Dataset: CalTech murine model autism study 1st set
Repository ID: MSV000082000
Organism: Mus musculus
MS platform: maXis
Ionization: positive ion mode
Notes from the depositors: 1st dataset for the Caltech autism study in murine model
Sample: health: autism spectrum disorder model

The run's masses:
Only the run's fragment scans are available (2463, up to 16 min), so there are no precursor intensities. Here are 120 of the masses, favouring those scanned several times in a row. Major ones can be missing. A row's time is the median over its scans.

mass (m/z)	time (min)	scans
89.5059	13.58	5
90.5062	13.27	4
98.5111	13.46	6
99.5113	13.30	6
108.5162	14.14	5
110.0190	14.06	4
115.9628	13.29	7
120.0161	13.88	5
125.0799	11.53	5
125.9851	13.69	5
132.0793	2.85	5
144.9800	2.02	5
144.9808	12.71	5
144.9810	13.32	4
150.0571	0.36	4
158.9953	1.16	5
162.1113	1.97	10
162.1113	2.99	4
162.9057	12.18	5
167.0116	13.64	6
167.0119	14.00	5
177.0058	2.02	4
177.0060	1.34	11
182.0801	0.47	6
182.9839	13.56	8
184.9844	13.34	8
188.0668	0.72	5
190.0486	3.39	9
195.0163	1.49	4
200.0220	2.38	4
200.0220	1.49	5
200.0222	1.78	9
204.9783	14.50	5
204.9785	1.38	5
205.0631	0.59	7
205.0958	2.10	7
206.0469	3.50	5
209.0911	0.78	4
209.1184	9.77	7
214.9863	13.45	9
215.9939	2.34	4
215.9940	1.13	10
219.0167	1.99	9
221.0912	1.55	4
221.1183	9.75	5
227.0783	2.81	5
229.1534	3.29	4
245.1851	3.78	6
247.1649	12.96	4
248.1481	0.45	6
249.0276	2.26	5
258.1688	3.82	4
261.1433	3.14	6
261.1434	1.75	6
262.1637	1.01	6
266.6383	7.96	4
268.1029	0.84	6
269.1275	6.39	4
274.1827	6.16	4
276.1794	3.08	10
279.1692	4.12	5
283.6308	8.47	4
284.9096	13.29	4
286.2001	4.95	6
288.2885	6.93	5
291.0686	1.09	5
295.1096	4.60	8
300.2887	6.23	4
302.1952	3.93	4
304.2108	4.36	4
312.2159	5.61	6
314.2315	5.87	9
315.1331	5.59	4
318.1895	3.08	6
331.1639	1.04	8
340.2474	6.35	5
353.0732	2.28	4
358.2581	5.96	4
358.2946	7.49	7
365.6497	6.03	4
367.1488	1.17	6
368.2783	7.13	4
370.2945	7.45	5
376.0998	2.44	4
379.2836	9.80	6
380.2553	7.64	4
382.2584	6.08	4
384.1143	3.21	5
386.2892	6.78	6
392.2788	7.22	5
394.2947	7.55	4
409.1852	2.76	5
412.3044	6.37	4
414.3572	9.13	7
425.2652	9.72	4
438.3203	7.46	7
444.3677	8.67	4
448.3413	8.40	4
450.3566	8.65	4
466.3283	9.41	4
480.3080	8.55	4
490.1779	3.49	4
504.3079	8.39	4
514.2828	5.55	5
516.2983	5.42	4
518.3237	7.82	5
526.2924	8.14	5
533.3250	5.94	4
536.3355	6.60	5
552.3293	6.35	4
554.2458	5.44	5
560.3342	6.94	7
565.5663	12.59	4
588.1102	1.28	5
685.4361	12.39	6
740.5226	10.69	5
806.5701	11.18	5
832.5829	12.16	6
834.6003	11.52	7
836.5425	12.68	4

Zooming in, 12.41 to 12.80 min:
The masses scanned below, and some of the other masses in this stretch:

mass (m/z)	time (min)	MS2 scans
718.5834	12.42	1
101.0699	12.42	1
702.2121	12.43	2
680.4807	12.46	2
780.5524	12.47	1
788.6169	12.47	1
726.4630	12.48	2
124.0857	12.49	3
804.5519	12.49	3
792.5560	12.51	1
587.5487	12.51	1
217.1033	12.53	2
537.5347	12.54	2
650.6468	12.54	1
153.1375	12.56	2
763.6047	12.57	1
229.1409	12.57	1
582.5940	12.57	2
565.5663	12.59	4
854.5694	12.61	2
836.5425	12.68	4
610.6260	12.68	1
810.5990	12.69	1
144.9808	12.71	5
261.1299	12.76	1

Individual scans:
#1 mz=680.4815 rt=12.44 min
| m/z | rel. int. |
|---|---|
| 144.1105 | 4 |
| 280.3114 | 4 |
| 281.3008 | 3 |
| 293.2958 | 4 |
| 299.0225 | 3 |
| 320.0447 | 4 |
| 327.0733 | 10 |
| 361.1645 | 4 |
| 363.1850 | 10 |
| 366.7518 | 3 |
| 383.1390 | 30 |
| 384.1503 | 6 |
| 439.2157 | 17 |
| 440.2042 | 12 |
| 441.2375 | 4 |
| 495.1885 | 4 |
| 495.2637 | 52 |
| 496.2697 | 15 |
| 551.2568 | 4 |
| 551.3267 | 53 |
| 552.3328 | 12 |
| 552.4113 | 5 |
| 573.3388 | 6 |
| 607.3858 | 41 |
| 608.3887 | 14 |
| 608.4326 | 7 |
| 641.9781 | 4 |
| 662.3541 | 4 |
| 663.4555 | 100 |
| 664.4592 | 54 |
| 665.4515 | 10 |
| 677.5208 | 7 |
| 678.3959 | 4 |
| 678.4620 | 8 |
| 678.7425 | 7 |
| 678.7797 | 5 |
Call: Ion formula probably C42H67NO4P+. Class: Organic phosphoric acids and derivatives.
Assigned peaks: 327.0733 C18H16O4P+; 383.1390 C22H24O4P+; 495.2637 C30H40O4P+; 551.3267 C34H48O4P+; 607.3858 C38H56O4P+ (C4H11N lost)

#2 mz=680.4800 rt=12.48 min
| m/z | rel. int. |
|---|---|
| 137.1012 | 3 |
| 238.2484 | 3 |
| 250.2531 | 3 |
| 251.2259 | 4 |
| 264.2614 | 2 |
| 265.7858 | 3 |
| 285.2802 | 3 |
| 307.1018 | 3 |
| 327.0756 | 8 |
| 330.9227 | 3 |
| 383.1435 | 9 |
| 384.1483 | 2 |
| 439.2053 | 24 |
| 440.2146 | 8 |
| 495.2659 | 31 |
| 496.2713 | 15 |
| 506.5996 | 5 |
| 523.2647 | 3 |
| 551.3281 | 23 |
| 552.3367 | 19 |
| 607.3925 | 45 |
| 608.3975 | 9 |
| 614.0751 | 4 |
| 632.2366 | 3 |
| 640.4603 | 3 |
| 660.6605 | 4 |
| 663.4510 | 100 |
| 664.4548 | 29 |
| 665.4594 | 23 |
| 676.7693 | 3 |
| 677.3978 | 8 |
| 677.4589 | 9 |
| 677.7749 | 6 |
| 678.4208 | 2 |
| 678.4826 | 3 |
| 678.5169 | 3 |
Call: Tentatively Tris(2,4-di-tert-butylphenyl)phosphate, CC(C)(C)c1ccc(OP(=O)(Oc2ccc(C(C)(C)C)cc2C(C)(C)C)Oc2ccc(C(C)(C)C)cc2C(C)(C)C)c(C(C)(C)C)c1 (C42H63O4P, [M+NH4]+). Class: Organic phosphoric acids and derivatives.
Assigned peaks: 495.2659 C30H40O4P+; 551.3281 C34H48O4P+; 663.4510 C42H64O4P+ (NH3 lost)
Possible structures for C42H63O4P [M+NH4]+ (probability): Tris(2,4-di-tert-butylphenyl)phosphate, CC(C)(C)c1ccc(OP(=O)(Oc2ccc(C(C)(C)C)cc2C(C)(C)C)Oc2ccc(C(C)(C)C)cc2C(C)(C)C)c(C(C)(C)C)c1, p=0.63; none of these, p=0.37

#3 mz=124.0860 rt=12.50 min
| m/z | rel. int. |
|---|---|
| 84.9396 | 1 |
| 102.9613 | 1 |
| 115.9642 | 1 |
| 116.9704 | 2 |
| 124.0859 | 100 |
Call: Ion formula probably C6H10N3+.

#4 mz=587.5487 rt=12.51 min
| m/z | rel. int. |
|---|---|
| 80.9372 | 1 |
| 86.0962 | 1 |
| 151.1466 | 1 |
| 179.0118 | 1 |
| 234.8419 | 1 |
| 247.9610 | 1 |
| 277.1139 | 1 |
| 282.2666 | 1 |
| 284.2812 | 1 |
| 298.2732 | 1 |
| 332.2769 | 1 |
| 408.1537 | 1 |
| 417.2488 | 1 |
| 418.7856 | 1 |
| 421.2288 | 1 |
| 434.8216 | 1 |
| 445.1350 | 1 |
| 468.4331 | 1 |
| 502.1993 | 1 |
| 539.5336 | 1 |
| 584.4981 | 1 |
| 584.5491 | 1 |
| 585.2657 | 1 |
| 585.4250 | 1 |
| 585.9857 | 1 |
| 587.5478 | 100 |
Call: Composition C36H72N2NaO2+; not identified further. This ion alone may not settle the call.

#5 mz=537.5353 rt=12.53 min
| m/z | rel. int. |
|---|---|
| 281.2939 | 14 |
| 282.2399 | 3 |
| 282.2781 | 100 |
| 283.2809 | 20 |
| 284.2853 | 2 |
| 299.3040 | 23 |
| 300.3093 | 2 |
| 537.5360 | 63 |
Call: Tentatively N-[2-(hexadecanoylamino)ethyl]hexadecanamide, CCCCCCCCCCCCCCCC(=O)NCCNC(=O)CCCCCCCCCCCCCCC or a related isomer (C34H68N2O2, [M+H]+). Class: Fatty Acyls.
Assigned peaks: 281.2939 C18H37N2+; 282.2781 C18H36NO+; 299.3040 C18H39N2O+; 537.5360 C34H69N2O2+ precursor

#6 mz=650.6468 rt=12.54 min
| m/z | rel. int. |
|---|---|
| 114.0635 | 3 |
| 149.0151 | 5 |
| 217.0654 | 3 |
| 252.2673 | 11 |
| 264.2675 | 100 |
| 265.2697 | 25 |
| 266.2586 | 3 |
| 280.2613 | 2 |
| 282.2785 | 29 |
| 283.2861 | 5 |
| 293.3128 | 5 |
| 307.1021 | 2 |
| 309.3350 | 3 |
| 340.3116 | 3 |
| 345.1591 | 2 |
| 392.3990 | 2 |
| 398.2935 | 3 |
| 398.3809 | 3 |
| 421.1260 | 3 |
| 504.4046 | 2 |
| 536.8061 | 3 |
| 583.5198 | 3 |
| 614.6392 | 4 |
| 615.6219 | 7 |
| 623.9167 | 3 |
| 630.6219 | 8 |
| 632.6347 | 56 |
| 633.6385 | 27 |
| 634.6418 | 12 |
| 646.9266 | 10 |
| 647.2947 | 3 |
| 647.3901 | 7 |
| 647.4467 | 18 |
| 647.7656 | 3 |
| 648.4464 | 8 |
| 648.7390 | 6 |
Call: Likely formula C42H83NO3 ([M+H]+, ion C42H84NO3+). Class: Sphingolipids.
Assigned peaks: 252.2673 C17H34N+; 264.2675 C18H34N+; 282.2785 C18H36NO+; 632.6347 C42H82NO2+ (H2O lost)

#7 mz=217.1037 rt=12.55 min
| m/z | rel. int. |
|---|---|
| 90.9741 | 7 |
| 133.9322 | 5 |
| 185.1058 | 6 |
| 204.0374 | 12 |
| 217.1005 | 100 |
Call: Reads as inorganic or metal-containing ion. A better scan would help confirm this.

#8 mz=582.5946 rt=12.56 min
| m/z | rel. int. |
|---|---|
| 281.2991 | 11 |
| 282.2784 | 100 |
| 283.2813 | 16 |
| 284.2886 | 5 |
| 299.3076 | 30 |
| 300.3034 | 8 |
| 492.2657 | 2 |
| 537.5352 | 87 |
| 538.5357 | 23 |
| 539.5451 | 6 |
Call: Tentatively N-[2-(hexadecanoylamino)ethyl]octadecanamide, CCCCCCCCCCCCCCCCCC(=O)NCCNC(=O)CCCCCCCCCCCCCCC or a related isomer (C36H72N2O2, [M+NH4]+).
Assigned peaks: 282.2784 C18H36NO+; 537.5352 C34H69N2O2+ (C2H7N lost); 539.5451 C34H71N2O2+ (C2H5N lost)

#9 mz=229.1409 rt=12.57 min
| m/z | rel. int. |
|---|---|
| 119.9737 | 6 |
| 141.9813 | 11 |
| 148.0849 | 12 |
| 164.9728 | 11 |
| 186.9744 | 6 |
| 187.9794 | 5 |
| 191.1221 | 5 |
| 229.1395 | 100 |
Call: Ion formula probably C12H21O4+. A better scan would help confirm this.

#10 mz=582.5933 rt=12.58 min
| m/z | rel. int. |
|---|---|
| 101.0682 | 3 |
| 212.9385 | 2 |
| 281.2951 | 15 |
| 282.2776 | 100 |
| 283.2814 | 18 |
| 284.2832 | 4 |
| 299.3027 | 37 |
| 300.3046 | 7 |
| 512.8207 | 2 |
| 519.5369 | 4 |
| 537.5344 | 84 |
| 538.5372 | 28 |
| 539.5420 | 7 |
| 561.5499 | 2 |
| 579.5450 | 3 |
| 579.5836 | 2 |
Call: Tentatively N-[2-(hexadecanoylamino)ethyl]octadecanamide, CCCCCCCCCCCCCCCCCC(=O)NCCNC(=O)CCCCCCCCCCCCCCC or a related isomer (C36H72N2O2, [M+NH4]+).
Assigned peaks: 281.2951 C18H37N2+; 282.2776 C18H36NO+; 299.3027 C18H39N2O+; 537.5344 C34H69N2O2+ (C2H7N lost)

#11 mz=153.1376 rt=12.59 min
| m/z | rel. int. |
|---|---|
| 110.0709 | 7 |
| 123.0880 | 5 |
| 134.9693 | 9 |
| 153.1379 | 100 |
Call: Ion formula probably C9H17N2+.

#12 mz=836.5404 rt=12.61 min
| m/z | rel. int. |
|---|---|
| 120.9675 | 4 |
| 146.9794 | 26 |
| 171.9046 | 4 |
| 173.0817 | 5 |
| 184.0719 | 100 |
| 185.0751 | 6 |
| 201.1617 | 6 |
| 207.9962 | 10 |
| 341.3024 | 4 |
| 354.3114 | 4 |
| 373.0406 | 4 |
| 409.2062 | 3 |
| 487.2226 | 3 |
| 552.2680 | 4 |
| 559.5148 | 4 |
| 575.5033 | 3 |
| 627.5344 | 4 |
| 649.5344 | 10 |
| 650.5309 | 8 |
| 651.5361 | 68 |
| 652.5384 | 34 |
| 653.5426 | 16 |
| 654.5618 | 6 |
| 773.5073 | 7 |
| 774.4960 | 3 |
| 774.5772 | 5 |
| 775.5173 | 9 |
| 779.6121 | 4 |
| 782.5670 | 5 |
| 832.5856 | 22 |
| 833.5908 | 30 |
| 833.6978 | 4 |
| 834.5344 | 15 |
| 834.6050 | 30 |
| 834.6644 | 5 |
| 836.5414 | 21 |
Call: Likely formula C46H78NO10P ([M+H]+, ion C46H79NO10P+).

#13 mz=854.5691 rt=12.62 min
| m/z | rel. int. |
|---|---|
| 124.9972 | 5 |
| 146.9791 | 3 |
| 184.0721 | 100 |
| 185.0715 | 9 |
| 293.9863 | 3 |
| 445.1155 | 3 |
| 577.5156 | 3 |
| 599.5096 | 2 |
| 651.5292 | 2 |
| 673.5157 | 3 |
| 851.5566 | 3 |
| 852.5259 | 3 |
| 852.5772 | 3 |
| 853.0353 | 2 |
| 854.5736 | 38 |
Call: Lipid PC 42:10 (C50H80NO8P, [M+H]+); chains and positions are not fixed. A better scan would help confirm this.
Assigned peaks: 184.0721 C5H15NO4P+

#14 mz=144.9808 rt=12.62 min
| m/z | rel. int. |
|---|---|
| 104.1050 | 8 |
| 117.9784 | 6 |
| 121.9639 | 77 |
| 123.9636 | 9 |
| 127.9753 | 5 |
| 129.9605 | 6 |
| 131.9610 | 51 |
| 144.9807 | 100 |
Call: Reads as inorganic or metal-containing ion.

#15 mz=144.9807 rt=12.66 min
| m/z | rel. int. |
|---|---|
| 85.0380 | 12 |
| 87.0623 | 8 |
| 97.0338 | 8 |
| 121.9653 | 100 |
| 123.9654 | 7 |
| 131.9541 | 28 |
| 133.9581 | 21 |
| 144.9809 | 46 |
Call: Reads as inorganic or metal-containing ion. A better scan would help confirm this.

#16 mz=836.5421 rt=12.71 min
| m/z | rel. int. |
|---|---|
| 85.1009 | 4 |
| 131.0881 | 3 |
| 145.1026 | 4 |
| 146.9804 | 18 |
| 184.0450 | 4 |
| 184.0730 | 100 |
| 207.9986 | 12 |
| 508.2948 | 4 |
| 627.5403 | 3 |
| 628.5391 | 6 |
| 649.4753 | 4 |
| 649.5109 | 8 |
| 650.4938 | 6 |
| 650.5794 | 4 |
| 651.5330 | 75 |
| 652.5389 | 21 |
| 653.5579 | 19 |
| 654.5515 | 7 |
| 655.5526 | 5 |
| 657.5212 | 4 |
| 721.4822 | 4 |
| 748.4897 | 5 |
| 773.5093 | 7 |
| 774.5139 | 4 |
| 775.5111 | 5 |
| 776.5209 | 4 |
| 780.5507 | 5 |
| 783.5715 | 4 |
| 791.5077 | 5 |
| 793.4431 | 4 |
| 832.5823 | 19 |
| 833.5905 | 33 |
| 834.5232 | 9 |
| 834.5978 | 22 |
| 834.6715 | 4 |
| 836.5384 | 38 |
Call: Likely formula C46H78NO10P ([M+H]+, ion C46H79NO10P+).

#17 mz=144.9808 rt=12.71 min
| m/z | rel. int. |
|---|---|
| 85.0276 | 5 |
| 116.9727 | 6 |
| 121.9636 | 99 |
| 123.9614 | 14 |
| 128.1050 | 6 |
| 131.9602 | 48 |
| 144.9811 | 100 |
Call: Reads as inorganic or metal-containing ion.

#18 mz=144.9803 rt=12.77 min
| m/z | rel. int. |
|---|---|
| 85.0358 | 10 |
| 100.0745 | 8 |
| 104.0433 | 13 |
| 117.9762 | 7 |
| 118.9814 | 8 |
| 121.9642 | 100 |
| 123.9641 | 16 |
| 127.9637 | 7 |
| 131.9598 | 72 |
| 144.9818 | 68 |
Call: Reads as inorganic or metal-containing ion.

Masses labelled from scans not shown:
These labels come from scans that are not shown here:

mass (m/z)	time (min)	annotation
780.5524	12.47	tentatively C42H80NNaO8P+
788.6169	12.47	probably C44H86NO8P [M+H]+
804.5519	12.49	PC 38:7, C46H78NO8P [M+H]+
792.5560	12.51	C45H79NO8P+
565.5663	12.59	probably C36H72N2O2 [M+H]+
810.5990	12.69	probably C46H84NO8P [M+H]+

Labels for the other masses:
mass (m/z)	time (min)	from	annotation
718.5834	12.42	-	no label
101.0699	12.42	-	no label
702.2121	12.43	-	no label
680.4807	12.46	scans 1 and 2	tentatively Tris(2,4-di-tert-butylphenyl)phosphate, C42H63O4P [M+NH4]+, usually a lab contaminant
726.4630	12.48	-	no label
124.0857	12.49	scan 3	tentatively C6H10N3+
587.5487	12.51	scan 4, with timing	probably [M+Na]+ of the molecule that gives 582.5940 (tentatively N-[2-(hexadecanoylamino)ethyl]octadecanamide or an isomer), usually a lab contaminant
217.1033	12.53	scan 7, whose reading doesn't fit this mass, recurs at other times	no label (perhaps background, or a peak's tail)
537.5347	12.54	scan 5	tentatively N-[2-(hexadecanoylamino)ethyl]hexadecanamide or an isomer, C34H68N2O2 [M+H]+, usually a lab contaminant
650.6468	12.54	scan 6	probably C42H83NO3 [M+H]+
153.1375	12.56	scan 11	tentatively C9H17N2+
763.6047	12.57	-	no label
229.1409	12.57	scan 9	tentatively C12H21O4+
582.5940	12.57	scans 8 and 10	tentatively N-[2-(hexadecanoylamino)ethyl]octadecanamide or an isomer, C36H72N2O2 [M+NH4]+, usually a lab contaminant
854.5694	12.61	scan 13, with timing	likely PC 42:10, C50H80NO8P [M+H]+, though it may just be [M+2Na-H]+ of the molecule that gives 810.5990 (C46H84NO8P)
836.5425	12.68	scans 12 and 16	probably C46H78NO10P [M+H]+
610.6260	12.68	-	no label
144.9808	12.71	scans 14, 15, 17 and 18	probably an inorganic or metal-containing ion
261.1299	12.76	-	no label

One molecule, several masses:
- At 12.57 min, 2 masses probably come from one molecule, tentatively N-[2-(hexadecanoylamino)ethyl]octadecanamide or an isomer (C36H72N2O2), usually a lab contaminant: 582.5940 [M+NH4]+ and 587.5487 [M+Na]+.